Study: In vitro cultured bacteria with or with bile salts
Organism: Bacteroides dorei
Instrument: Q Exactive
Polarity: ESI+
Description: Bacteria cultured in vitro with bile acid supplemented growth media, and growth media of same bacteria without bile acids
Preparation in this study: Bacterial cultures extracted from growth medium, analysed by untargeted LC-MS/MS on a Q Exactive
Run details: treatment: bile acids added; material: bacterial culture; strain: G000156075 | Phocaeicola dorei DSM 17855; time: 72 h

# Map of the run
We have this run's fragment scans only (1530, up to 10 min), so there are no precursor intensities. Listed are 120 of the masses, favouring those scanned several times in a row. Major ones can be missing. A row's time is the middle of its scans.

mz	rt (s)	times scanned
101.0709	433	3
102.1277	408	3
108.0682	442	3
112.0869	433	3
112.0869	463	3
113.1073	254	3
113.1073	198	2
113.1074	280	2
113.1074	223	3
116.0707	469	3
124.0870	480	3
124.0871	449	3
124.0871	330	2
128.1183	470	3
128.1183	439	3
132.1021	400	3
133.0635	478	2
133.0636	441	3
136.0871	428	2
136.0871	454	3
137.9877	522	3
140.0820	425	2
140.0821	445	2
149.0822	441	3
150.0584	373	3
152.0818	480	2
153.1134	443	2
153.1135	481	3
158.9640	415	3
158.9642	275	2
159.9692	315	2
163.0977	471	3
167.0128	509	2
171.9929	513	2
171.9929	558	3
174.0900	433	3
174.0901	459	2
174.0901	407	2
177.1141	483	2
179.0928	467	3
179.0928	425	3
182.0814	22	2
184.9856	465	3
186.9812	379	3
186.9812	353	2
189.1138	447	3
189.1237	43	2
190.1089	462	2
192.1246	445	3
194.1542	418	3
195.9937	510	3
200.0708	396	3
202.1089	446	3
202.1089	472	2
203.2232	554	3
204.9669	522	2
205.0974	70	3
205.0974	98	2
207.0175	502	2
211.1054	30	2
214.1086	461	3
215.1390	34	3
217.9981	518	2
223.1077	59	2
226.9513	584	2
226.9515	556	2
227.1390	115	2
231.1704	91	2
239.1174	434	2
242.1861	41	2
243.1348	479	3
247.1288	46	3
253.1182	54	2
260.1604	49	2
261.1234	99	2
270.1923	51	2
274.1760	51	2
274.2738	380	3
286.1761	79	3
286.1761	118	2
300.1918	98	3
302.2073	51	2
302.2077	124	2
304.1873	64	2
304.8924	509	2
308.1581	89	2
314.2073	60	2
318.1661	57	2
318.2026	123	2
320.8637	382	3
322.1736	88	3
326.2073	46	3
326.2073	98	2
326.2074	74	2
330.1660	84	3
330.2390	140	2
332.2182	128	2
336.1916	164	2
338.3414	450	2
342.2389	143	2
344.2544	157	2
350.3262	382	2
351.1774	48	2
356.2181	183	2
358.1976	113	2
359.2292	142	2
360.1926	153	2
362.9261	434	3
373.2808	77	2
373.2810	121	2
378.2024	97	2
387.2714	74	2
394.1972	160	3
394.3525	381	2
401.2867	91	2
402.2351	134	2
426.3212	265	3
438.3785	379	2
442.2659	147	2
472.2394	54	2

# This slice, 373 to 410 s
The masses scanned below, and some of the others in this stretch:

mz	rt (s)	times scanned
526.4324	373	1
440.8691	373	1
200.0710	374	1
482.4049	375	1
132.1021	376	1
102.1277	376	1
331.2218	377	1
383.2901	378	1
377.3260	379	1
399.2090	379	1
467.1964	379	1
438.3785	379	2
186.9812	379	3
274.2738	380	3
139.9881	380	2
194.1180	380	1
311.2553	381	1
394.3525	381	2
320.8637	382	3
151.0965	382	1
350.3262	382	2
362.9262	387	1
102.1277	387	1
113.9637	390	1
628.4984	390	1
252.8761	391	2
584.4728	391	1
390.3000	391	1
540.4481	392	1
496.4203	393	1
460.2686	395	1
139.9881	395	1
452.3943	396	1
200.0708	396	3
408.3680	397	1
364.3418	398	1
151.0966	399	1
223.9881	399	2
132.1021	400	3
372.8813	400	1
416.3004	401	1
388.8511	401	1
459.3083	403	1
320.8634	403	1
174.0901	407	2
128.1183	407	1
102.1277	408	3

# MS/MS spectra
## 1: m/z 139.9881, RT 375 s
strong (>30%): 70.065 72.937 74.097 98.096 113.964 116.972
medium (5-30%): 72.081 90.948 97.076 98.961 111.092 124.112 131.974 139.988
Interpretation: Reads as inorganic or metal-containing ion. This scan alone may not settle the call.

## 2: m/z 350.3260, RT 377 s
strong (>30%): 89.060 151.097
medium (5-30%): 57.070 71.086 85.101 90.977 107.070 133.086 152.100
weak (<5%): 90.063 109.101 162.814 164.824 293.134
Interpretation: Tentatively 2-[2-(2-tridecoxyethoxy)ethoxy]ethanol, CCCCCCCCCCCCCOCCOCCOCCO or a related isomer (C19H40O4, [M+NH4]+). Likely class: Organooxygen compounds.
Fragment ions: m/z 151.097 C6H15O4+; m/z 107.070 C4H11O3+; m/z 85.101 C6H13+; m/z 71.086 C5H11+; m/z 57.070 C4H9+

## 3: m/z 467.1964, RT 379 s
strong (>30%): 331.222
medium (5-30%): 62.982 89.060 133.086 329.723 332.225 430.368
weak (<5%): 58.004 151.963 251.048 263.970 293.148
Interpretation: Low-mass fragments fit 133.086 C6H13O3+, 89.060 C4H9O2+.

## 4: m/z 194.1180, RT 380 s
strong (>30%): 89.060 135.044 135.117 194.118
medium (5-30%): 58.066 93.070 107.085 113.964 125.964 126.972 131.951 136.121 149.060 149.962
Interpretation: Tentative composition C11H16NO2+.
Fragment ions: m/z 194.118 C11H16NO2+ precursor; m/z 149.060 C9H9O2+ (C2H7N lost); m/z 135.117 C10H15+ (CHNO2 lost); m/z 135.044 C8H7O2+ (C3H9N lost); m/z 107.085 C8H11+ (C3H5NO2 lost); m/z 93.070 C7H9+; m/z 58.066 C3H8N+

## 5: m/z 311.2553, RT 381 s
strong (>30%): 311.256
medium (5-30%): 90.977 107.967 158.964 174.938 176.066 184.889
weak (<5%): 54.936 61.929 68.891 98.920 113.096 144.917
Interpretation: Composition C17H36NaO3+; not identified further. Another ion of the same compound would help confirm this.

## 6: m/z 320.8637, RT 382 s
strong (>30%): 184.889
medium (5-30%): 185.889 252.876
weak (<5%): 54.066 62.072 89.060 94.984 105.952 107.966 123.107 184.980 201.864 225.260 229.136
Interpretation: Reads as inorganic or metal-containing ion.

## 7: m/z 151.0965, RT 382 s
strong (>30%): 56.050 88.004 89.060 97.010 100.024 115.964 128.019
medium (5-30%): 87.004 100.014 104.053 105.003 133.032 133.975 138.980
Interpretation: Likely formula C6H14O4 ([M+H]+, ion C6H15O4+). Much of the strong signal is not assigned to this ion.

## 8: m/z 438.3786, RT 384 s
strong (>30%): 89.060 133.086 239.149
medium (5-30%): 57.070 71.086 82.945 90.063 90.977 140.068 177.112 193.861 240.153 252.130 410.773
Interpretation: Likely formula C23H48O6 ([M+NH4]+, ion C23H52NO6+).
Fragment ions: m/z 239.149 C10H23O6+; m/z 71.086 C5H11+; m/z 57.070 C4H9+
Structure candidates for C23H48O6 [M+NH4]+, most likely first: 2-[2-[2-[2-(2-tridecoxyethoxy)ethoxy]ethoxy]ethoxy]ethanol, CCCCCCCCCCCCCOCCOCCOCCOCCOCCO, p=13%; CCCCCCCCCCCC(C)OCCOCCOCCOCCOCCO (in silico), p=8%; CCCCCCCC(CCCCC)OCCOCCOCCOCCOCCO, p=3%; not listed, p=76%

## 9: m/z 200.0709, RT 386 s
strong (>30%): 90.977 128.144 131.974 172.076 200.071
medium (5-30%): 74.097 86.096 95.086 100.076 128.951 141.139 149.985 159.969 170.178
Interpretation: Precursor loses CO to 172.076.

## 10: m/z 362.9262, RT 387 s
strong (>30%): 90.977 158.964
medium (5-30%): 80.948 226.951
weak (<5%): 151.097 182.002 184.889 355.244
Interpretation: Reads as salt cluster ion.

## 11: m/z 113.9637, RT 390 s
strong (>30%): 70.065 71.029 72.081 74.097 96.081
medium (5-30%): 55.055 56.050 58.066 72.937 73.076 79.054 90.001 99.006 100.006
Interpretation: Unassigned.

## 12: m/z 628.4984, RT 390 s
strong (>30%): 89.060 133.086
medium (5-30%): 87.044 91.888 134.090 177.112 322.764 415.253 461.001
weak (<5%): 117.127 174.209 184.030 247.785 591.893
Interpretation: Tentatively CCCCCCCCCCCCCCOCCOCCOCCOCCOCCOCCOCCOCCOCCO or a related isomer (C32H66O10, [M+NH4]+). Likely class: Organooxygen compounds.
Fragment ions: m/z 415.253 C18H39O10+; m/z 177.112 C8H17O4+; m/z 133.086 C6H13O3+; m/z 117.127 C7H17O+; m/z 89.060 C4H9O2+; m/z 87.044 C4H7O2+

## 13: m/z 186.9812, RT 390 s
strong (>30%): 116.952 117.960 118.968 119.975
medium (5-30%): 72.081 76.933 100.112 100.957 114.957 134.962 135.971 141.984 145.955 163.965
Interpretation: Reads as inorganic or metal-containing ion.

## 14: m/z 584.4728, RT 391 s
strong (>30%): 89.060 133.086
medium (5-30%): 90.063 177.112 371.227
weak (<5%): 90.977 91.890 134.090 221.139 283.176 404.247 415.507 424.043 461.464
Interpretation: Tentatively CCCCCCCCCCCCCCOCCOCCOCCOCCOCCOCCOCCOCCO or a related isomer (C30H62O9, [M+NH4]+).
Fragment ions: m/z 371.227 C16H35O9+; m/z 177.112 C8H17O4+; m/z 133.086 C6H13O3+; m/z 89.060 C4H9O2+

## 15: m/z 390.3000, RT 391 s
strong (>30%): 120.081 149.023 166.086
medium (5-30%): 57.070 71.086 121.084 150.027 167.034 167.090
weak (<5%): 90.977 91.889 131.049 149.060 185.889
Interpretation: [M+H]+ of C24H39NO3; probably Phe-C15:0, CCCCCCCCCCCCCCC(=O)NC(Cc1ccccc1)C(=O)O or a near isomer. Likely class: Carboxylic acids and derivatives.
Fragment ions: m/z 166.086 C9H12NO2+; m/z 149.023 C8H5O3+; m/z 120.081 C8H10N+; m/z 71.086 C5H11+; m/z 57.070 C4H9+
Structure candidates for C24H39NO3 [M+H]+, most likely first: Phe-C15:0, CCCCCCCCCCCCCCC(=O)NC(Cc1ccccc1)C(=O)O, p=29%; not listed, p=71%

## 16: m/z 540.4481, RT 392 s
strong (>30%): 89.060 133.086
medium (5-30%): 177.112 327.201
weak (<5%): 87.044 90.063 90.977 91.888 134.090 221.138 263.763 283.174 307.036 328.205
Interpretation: Tentatively CCCCCCCCCCCCCCOCCOCCOCCOCCOCCOCCOCCO or a related isomer (C28H58O8, [M+NH4]+). Likely class: Organooxygen compounds.
Fragment ions: m/z 327.201 C14H31O8+; m/z 87.044 C4H7O2+

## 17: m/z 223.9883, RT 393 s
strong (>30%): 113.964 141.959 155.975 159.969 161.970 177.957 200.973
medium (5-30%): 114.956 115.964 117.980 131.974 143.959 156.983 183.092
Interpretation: Reads as inorganic or metal-containing ion.

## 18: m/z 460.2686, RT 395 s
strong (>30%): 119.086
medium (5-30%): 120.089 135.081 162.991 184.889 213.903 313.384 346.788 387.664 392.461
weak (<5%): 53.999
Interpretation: Low-mass fragments fit 135.081 C9H11O+, 119.086 C9H11+. Candidate ion formulas, none certain: C26H38NO6+ 0.14.

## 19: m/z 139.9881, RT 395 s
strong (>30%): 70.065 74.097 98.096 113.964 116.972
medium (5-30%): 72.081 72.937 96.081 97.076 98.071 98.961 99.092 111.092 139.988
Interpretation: Reads as inorganic or metal-containing ion. This scan alone may not settle the call.

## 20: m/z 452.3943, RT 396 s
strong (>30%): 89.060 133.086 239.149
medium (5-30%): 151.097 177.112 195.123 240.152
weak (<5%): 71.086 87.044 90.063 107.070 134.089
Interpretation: [M+NH4]+ of C24H50O6; probably CCCCCCCCCCCCCCOCCOCCOCCOCCOCCO or a near isomer. Likely class: Organooxygen compounds.
Fragment ions: m/z 239.149 C10H23O6+; m/z 195.123 C8H19O5+; m/z 151.097 C6H15O4+

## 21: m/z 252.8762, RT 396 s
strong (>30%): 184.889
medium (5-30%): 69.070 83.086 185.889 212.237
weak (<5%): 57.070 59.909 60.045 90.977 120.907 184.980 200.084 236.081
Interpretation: Not annotated.

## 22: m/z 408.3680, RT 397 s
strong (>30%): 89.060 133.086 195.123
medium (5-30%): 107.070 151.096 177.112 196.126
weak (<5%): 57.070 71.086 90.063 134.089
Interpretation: Tentatively 2-[2-[2-(2-tetradecoxyethoxy)ethoxy]ethoxy]ethanol, CCCCCCCCCCCCCCOCCOCCOCCOCCO or a related isomer (C22H46O5, [M+NH4]+). Likely class: Organooxygen compounds.
Fragment ions: m/z 195.123 C8H19O5+; m/z 151.096 C6H15O4+; m/z 107.070 C4H11O3+

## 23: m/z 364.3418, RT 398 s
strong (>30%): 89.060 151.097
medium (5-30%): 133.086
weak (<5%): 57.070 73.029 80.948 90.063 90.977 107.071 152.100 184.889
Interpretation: Tentatively 2-[2-(2-tetradecoxyethoxy)ethoxy]ethanol, CCCCCCCCCCCCCCOCCOCCOCCO or a related isomer (C20H42O4, [M+NH4]+).
Fragment ions: m/z 151.097 C6H15O4+

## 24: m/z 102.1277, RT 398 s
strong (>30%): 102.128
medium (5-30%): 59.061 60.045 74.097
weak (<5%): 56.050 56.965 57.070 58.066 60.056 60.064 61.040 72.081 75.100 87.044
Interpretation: Composition C6H16N+; not identified further.

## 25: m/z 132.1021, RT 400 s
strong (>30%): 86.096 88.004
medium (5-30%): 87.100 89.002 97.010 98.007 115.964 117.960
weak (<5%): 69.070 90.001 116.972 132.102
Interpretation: Likely formula C6H13NO2 ([M+H]+, ion C6H14NO2+). Much of the strong signal is not assigned to this ion.

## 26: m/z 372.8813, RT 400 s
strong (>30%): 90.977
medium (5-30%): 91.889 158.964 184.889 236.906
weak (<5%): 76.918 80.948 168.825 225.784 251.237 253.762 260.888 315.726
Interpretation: Reads as inorganic or metal-containing ion.

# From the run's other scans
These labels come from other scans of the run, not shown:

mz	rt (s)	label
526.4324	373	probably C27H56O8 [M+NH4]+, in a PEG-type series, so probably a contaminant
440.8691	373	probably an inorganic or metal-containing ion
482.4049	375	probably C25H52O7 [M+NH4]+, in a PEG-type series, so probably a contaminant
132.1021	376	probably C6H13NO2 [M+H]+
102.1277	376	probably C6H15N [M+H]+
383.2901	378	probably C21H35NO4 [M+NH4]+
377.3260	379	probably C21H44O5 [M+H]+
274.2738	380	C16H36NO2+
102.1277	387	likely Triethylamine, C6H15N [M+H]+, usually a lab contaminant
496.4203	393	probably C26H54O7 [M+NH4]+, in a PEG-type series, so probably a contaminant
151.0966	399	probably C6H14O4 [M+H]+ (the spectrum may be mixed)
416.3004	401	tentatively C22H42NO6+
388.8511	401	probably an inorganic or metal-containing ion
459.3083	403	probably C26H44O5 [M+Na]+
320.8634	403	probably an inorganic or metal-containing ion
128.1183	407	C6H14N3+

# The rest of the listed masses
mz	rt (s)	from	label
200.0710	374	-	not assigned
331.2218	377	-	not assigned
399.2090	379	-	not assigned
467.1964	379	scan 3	not assigned
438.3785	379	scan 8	probably C23H48O6 [M+NH4]+, in a PEG-type series, so probably a contaminant
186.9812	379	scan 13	probably an inorganic or metal-containing ion
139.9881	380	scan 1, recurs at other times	probably an inorganic or metal-containing ion (perhaps background, or a peak's tail)
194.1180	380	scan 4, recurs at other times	tentatively C11H16NO2+ (perhaps background, or a peak's tail)
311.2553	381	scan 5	probably C17H36NaO3+
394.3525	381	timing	probably [M+NH4]+ of the molecule that gives 377.3260 (C21H44O5)
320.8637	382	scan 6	probably an inorganic or metal-containing ion
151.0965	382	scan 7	probably C6H14O4 [M+H]+ (the spectrum may be mixed)
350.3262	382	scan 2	tentatively 2-[2-(2-tridecoxyethoxy)ethoxy]ethanol or an isomer, C19H40O4 [M+NH4]+, usually a lab contaminant
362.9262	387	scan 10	probably a salt cluster ion
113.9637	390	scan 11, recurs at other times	not assigned (perhaps background, or a peak's tail)
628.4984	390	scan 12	tentatively CCCCCCCCCCCCCCOCCOCCOCCOCCOCCOCCOCCOCCOCCO or an isomer, C32H66O10 [M+NH4]+, usually a lab contaminant
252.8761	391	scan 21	not assigned
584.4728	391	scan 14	tentatively CCCCCCCCCCCCCCOCCOCCOCCOCCOCCOCCOCCOCCO or an isomer, C30H62O9 [M+NH4]+, usually a lab contaminant
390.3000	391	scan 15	likely Phe-C15:0 or an isomer, C24H39NO3 [M+H]+
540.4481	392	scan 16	tentatively CCCCCCCCCCCCCCOCCOCCOCCOCCOCCOCCOCCO or an isomer, C28H58O8 [M+NH4]+, usually a lab contaminant
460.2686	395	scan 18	not assigned
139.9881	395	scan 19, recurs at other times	probably an inorganic or metal-containing ion (perhaps background, or a peak's tail)
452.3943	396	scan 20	likely CCCCCCCCCCCCCCOCCOCCOCCOCCOCCO or an isomer, C24H50O6 [M+NH4]+, usually a lab contaminant
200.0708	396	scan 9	not assigned
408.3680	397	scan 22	tentatively 2-[2-[2-(2-tetradecoxyethoxy)ethoxy]ethoxy]ethanol or an isomer, C22H46O5 [M+NH4]+, usually a lab contaminant
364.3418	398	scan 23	tentatively 2-[2-(2-tetradecoxyethoxy)ethoxy]ethanol or an isomer, C20H42O4 [M+NH4]+, usually a lab contaminant
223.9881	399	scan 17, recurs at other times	probably an inorganic or metal-containing ion (perhaps background, or a peak's tail)
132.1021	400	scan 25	probably C6H13NO2 [M+H]+ (the spectrum may be mixed)
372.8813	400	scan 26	probably an inorganic or metal-containing ion
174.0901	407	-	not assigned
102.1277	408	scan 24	probably C6H16N+

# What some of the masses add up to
- At 379 s, 2 masses probably come from one molecule, C21H44O5: 377.3260 [M+H]+ and 394.3525 [M+NH4]+.